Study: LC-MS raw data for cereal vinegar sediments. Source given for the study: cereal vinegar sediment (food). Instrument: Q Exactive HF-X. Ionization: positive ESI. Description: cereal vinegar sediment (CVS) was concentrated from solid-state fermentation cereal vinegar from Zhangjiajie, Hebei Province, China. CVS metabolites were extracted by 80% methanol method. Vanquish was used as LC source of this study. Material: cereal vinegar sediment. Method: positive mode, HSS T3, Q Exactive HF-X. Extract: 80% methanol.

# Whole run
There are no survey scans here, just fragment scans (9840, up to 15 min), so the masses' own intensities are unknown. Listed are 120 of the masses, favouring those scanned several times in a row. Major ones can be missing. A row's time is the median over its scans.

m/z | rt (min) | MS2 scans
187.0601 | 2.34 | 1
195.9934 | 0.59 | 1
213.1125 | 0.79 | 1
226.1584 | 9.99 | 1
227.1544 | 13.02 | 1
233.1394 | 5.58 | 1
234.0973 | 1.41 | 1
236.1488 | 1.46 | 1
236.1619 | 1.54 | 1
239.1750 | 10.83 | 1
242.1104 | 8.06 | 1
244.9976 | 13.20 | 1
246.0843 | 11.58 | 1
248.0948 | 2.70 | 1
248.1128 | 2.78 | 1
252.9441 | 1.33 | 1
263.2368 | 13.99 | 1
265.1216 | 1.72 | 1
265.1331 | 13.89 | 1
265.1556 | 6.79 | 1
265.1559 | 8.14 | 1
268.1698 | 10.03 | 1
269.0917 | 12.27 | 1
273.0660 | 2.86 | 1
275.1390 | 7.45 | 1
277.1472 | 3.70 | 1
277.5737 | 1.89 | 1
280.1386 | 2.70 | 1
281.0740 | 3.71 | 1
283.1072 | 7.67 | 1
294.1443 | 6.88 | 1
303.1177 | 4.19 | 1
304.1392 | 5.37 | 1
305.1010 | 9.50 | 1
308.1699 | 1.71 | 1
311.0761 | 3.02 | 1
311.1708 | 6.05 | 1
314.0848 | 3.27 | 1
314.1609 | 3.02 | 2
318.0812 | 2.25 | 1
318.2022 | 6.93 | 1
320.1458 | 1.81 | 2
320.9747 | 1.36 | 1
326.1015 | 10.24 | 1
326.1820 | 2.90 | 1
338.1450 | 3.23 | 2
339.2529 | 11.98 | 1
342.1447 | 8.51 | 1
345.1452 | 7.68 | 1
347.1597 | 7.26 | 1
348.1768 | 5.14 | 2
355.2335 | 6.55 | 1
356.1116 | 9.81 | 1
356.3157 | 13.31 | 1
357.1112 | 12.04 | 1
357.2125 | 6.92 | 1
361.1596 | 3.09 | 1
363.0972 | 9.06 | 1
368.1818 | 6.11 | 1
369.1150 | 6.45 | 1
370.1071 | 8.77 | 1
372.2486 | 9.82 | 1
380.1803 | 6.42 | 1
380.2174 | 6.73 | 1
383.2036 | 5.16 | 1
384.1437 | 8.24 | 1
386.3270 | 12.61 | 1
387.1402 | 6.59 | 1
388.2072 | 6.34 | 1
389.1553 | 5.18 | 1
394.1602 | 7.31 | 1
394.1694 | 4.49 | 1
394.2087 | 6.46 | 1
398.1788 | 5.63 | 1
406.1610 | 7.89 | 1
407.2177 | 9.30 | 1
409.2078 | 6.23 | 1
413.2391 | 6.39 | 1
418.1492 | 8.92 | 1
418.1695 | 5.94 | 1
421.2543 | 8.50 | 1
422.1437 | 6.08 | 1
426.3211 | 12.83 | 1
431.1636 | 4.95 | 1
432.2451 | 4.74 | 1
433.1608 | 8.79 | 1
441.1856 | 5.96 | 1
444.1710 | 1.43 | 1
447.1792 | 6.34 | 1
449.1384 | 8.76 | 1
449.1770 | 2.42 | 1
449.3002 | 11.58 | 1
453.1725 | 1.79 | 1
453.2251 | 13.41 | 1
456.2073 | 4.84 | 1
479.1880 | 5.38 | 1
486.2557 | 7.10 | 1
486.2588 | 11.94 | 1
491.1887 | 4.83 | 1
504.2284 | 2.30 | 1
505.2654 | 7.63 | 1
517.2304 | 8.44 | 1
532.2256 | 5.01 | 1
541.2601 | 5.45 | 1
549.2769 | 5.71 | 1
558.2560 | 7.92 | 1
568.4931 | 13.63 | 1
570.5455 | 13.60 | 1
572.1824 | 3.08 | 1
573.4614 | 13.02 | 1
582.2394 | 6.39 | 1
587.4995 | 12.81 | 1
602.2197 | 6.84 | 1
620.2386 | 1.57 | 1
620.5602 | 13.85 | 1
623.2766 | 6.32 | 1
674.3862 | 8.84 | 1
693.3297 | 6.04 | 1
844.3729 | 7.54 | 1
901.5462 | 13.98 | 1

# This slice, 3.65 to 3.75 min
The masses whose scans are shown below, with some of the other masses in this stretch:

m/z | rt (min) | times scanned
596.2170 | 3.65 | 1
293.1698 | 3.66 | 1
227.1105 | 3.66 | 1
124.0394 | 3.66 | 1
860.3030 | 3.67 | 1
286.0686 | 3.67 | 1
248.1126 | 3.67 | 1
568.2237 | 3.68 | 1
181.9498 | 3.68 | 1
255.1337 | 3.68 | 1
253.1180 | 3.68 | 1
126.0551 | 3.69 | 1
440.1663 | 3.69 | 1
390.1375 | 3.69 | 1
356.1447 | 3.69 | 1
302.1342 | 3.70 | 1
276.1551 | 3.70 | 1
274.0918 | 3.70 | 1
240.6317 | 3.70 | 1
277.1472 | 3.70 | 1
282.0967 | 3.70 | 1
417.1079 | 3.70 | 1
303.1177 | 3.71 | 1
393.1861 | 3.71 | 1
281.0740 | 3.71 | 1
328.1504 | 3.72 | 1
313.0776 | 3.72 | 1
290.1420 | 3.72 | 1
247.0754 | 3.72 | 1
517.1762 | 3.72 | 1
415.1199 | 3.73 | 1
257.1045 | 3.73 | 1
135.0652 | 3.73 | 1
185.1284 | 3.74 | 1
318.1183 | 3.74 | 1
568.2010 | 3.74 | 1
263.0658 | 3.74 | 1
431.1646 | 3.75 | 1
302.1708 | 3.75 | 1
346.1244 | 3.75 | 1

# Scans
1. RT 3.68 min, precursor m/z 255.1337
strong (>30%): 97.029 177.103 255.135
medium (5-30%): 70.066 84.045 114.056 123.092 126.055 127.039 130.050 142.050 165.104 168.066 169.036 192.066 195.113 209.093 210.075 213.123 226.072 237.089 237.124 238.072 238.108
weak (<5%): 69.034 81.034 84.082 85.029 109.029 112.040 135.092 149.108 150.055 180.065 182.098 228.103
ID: Ion formula C12H19N2O4+; adduct and structure open. Estimated probability 0.97.
Peak formulas, by exact mass:
70.066: C4H8N+
81.034: C5H5O+
84.045: C4H6NO+
84.082: C5H10N+
97.029: C5H5O2+
109.029: C6H5O2+
112.040: C5H6NO2+
114.056: C5H8NO2+
123.092: C7H11N2+
126.055: C6H8NO2+
127.039: C6H7O3+
130.050: C5H8NO3+
135.092: C8H11N2+
142.050: C6H8NO3+
149.108: C9H13N2+
150.055: C8H8NO2+
165.104: C9H13N2O+
168.066: C8H10NO3+
177.103: C10H13N2O+
180.065: C9H10NO3+
192.066: C10H10NO3+
195.113: C10H15N2O2+
209.093: C10H13N2O3+
237.124: C12H17N2O3+
238.108: C12H16NO4+
255.135: precursor

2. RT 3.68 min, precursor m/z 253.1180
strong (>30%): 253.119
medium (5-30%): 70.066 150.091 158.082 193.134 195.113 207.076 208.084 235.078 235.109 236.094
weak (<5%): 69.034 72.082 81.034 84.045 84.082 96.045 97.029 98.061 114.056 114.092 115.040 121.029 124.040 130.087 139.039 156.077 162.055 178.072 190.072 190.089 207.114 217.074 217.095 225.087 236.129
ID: Ion formula C12H17N2O4+; adduct and structure open. Estimated probability 0.99.
Peak formulas, by exact mass:
69.034: C4H5O+
70.066: C4H8N+
72.082: C4H10N+
81.034: C5H5O+
84.045: C4H6NO+
84.082: C5H10N+
96.045: C5H6NO+
97.029: C5H5O2+
98.061: C5H8NO+
114.056: C5H8NO2+
114.092: C6H12NO+
115.040: C5H7O3+
121.029: C7H5O2+
124.040: C6H6NO2+
130.087: C6H12NO2+
139.039: C7H7O3+
150.091: C9H12NO+
158.082: C7H12NO3+
162.055: C9H8NO2+
195.113: C10H15N2O2+
207.114: C11H15N2O2+
217.074: C12H11NO3+•
235.109: C12H15N2O3+
253.119: precursor

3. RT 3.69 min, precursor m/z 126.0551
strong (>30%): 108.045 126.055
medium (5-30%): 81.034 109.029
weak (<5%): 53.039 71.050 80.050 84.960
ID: Ion formula C6H8NO2+; adduct and structure open. Estimated probability 0.99.
Peak formulas, by exact mass:
53.039: C4H5+
81.034: C5H5O+
108.045: C6H6NO+
109.029: C6H5O2+
126.055: precursor

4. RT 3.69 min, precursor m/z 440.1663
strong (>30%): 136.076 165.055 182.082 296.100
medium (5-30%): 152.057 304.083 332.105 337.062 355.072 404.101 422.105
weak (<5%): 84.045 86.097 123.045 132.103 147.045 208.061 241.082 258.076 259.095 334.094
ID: Likely formula C19H25N3O9 ([M+H]+, ion C19H26N3O9+). Estimated probability 0.72.
Peak formulas, by exact mass:
132.103: C6H14NO2+
136.076: C8H10NO+
147.045: C9H7O2+
152.057: C4H10NO5+
165.055: C9H9O3+
182.082: C9H12NO3+
241.082: C10H13N2O5+
304.083: C15H14NO6+

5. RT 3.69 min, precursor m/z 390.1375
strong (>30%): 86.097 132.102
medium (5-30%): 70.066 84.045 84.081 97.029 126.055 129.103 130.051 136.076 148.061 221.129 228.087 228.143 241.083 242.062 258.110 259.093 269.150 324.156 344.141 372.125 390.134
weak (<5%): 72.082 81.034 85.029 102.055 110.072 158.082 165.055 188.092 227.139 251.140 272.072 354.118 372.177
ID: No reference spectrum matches. Formula: undetermined. Small ions: 136.076 C8H10NO+, 132.102 C6H14NO2+, 130.051 C5H8NO3+, 129.103 C6H13N2O+, 126.055 C6H8NO2+, 97.029 C5H5O2+, 86.097 C5H12N+, 84.081 C5H10N+, 84.045 C4H6NO+, 70.066 C4H8N+.

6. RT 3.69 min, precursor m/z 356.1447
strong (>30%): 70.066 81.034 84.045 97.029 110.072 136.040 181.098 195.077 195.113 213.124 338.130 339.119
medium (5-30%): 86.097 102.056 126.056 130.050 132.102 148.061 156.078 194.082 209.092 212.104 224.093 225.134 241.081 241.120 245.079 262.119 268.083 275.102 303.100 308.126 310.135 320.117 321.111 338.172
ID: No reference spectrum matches. Formula: undetermined. Small ions: 156.078 C6H10N3O2+, 132.102 C6H14NO2+, 130.050 C5H8NO3+, 126.056 C6H8NO2+, 110.072 C5H8N3+, 102.056 C4H8NO2+, 97.029 C5H5O2+, 86.097 C5H12N+, 81.034 C5H5O+, 70.066 C4H8N+.

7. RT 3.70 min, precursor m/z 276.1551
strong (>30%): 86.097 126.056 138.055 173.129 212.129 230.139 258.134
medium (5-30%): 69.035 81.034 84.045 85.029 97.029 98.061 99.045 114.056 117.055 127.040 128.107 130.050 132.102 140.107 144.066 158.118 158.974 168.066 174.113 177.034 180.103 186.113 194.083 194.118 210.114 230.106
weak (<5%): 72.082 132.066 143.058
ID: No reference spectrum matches. Formula candidates: C11H22N3O5+ 0.58. The first would be C11H21N3O5 as [M+H]+. Under C11H22N3O5+: fragment formulas: 194.083 C10H12NO3+, 186.113 C9H16NO3+, 180.103 C10H14NO2+, 174.113 C8H16NO3+, 173.129 C8H17N2O2+, 168.066 C8H10NO3+, 158.118 C8H16NO2+, 144.066 C6H10NO3+, 140.107 C8H14NO+, 138.055 C7H8NO2+, 132.102 C6H14NO2+, 132.066 C5H10NO3+, 130.050 C5H8NO3+, 128.107 C7H14NO+, 127.040 C6H7O3+, 126.056 C6H8NO2+, 117.055 C5H9O3+, 114.056 C5H8NO2+, 99.045 C5H7O2+, 98.061 C5H8NO+, 97.029 C5H5O2+, 86.097 C5H12N+, 85.029 C4H5O2+, 84.045 C4H6NO+, 81.034 C5H5O+, 72.082 C4H10N+, 69.035 C4H5O+.

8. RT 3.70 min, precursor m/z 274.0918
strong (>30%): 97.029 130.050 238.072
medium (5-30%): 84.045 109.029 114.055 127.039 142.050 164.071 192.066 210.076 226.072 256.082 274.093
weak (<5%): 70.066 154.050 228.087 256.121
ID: Ion formula C11H16NO7+; adduct and structure open. Estimated probability 0.99. Class: Carboxylic acids and derivatives.
Peak formulas, by exact mass:
84.045: C4H6NO+
97.029: C5H5O2+
109.029: C6H5O2+
114.055: C5H8NO2+
127.039: C6H7O3+
130.050: C5H8NO3+
142.050: C6H8NO3+
164.071: C9H10NO2+
192.066: C10H10NO3+
210.076: C10H12NO4+
226.072: C10H12NO5+
238.072: C11H12NO5+
256.082: C11H14NO6+
274.093: precursor

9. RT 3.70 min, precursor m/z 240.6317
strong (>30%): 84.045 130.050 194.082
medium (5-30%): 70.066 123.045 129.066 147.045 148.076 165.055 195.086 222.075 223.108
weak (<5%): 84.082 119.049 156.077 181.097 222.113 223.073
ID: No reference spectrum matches. Formula: undetermined.

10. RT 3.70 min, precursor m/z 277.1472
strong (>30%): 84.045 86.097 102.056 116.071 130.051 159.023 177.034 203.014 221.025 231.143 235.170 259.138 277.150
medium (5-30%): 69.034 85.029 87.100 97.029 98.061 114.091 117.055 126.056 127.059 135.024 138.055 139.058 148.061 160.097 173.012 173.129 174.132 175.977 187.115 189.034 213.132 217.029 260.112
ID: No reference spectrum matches. Formula: undetermined. Neutral losses: H2O to 259.138, CH2O2 to 231.143, CH2O2 + H2O to 213.132. Small ions: 117.055 C5H9O3+, 86.097 C5H12N+, 85.029 C4H5O2+, 69.034 C4H5O+.

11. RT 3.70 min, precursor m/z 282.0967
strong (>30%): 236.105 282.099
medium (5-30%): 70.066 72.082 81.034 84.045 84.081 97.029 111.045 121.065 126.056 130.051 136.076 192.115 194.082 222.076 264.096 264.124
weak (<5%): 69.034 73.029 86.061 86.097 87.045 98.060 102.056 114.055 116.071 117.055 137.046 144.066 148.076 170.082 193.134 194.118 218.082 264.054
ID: Ion formula C13H16NO6+; adduct and structure open. Another ion of the same compound would help confirm this.

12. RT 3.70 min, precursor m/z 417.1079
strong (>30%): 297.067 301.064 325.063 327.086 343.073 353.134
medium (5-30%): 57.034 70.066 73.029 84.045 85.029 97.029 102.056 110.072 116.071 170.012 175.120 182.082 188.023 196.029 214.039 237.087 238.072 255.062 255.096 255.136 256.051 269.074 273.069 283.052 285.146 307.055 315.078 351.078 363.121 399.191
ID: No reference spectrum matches. Formula: undetermined. Small ions: 116.071 C5H10NO2+, 110.072 C5H8N3+, 97.029 C5H5O2+, 85.029 C4H5O2+, 84.045 C4H6NO+, 73.029 C3H5O2+, 70.066 C4H8N+, 57.034 C3H5O+.

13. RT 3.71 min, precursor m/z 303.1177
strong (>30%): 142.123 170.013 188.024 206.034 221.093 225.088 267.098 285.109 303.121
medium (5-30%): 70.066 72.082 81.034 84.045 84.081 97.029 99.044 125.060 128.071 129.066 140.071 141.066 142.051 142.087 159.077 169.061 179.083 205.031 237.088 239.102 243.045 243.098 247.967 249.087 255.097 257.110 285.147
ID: Likely formula C12H18N2O7 ([M+H]+, ion C12H19N2O7+). Estimated probability 0.78.
Peak formulas, by exact mass:
70.066: C4H8N+
72.082: C4H10N+
81.034: C5H5O+
84.045: C4H6NO+
84.081: C5H10N+
97.029: C5H5O2+
99.044: C5H7O2+
125.060: C7H9O2+
128.071: C6H10NO2+
129.066: C5H9N2O2+
140.071: C7H10NO2+
141.066: C6H9N2O2+
142.051: C6H8NO3+
142.087: C7H12NO2+
142.123: C8H16NO+
159.077: C6H11N2O3+
169.061: C7H9N2O3+
179.083: C9H11N2O2+
221.093: C11H13N2O3+
225.088: C10H13N2O4+
237.088: C11H13N2O4+
243.098: C10H15N2O5+
249.087: C12H13N2O4+
267.098: C12H15N2O5+
285.109: C12H17N2O6+
303.121: precursor

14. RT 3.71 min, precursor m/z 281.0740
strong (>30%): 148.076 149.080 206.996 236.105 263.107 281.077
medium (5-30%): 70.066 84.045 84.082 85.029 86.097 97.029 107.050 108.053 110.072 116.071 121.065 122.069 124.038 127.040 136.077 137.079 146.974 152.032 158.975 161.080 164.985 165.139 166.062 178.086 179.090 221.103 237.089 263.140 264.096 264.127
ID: Ion formula C10H14N2NaO6+; adduct and structure open. Another ion of the same compound would help confirm this.

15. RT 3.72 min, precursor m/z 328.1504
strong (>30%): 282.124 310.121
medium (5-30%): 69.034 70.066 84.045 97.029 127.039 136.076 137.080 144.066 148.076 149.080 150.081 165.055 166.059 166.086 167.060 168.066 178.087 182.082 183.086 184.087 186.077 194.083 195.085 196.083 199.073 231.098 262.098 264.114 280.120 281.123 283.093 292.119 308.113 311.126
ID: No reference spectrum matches. Formula: undetermined. Neutral losses: C2H7N to 283.093. Small ions: 168.066 C8H10NO3+, 144.066 C6H10NO3+, 136.076 C8H10NO+, 127.039 C6H7O3+, 97.029 C5H5O2+, 84.045 C4H6NO+, 70.066 C4H8N+.

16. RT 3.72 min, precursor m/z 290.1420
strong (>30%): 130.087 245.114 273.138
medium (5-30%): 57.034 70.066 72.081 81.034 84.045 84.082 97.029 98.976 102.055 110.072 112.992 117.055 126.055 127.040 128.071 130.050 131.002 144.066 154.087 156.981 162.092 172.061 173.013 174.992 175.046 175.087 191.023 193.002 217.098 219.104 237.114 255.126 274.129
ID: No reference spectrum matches. Formula: undetermined. Small ions: 154.087 C8H12NO2+, 144.066 C6H10NO3+, 130.087 C6H12NO2+, 130.050 C5H8NO3+, 128.071 C6H10NO2+, 127.040 C6H7O3+, 126.055 C6H8NO2+, 117.055 C5H9O3+, 110.072 C5H8N3+, 102.055 C4H8NO2+, 97.029 C5H5O2+, 84.082 C5H10N+, 84.045 C4H6NO+, 81.034 C5H5O+, 72.081 C4H10N+, 70.066 C4H8N+, 57.034 C3H5O+.

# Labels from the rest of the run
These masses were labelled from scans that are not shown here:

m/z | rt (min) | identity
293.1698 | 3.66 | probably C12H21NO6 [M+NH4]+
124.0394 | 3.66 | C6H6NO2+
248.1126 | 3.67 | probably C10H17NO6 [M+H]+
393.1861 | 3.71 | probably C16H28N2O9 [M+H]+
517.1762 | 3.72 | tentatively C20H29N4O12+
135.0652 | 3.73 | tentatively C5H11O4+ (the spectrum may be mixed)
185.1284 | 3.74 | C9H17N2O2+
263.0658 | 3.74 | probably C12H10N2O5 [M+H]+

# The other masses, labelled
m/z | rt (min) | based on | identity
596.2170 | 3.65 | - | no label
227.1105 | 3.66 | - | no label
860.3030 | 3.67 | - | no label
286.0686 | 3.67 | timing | probably [M+K]+ of the molecule that gives 248.1126 (C10H17NO6)
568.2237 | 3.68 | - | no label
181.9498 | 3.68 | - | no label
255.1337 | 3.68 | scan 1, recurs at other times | C12H19N2O4+ (perhaps background, or a peak's tail)
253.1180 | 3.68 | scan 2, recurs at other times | C12H17N2O4+ (perhaps background, or a peak's tail)
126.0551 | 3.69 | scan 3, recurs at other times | C6H8NO2+ (perhaps background, or a peak's tail)
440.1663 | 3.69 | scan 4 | probably C19H25N3O9 [M+H]+
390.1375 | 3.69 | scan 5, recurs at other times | no label (perhaps background, or a peak's tail)
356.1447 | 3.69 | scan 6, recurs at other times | no label (perhaps background, or a peak's tail)
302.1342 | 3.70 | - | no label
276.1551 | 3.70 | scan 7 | no label
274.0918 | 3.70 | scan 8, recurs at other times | C11H16NO7+ (perhaps background, or a peak's tail)
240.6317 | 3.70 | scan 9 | no label
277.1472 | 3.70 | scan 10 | no label
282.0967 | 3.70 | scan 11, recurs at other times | probably C13H16NO6+ (perhaps background, or a peak's tail)
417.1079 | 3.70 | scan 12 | no label
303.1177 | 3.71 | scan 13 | probably C12H18N2O7 [M+H]+
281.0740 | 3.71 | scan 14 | probably C10H14N2NaO6+
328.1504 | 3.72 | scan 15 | no label
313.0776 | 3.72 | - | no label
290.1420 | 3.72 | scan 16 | no label
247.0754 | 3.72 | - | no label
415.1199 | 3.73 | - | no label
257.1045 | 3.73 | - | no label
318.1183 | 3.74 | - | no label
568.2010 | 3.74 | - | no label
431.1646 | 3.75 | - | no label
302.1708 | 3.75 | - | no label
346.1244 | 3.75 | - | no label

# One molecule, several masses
- At 3.67 min, 2 masses probably come from one molecule, C10H17NO6: 248.1126 [M+H]+ and 286.0686 [M+K]+.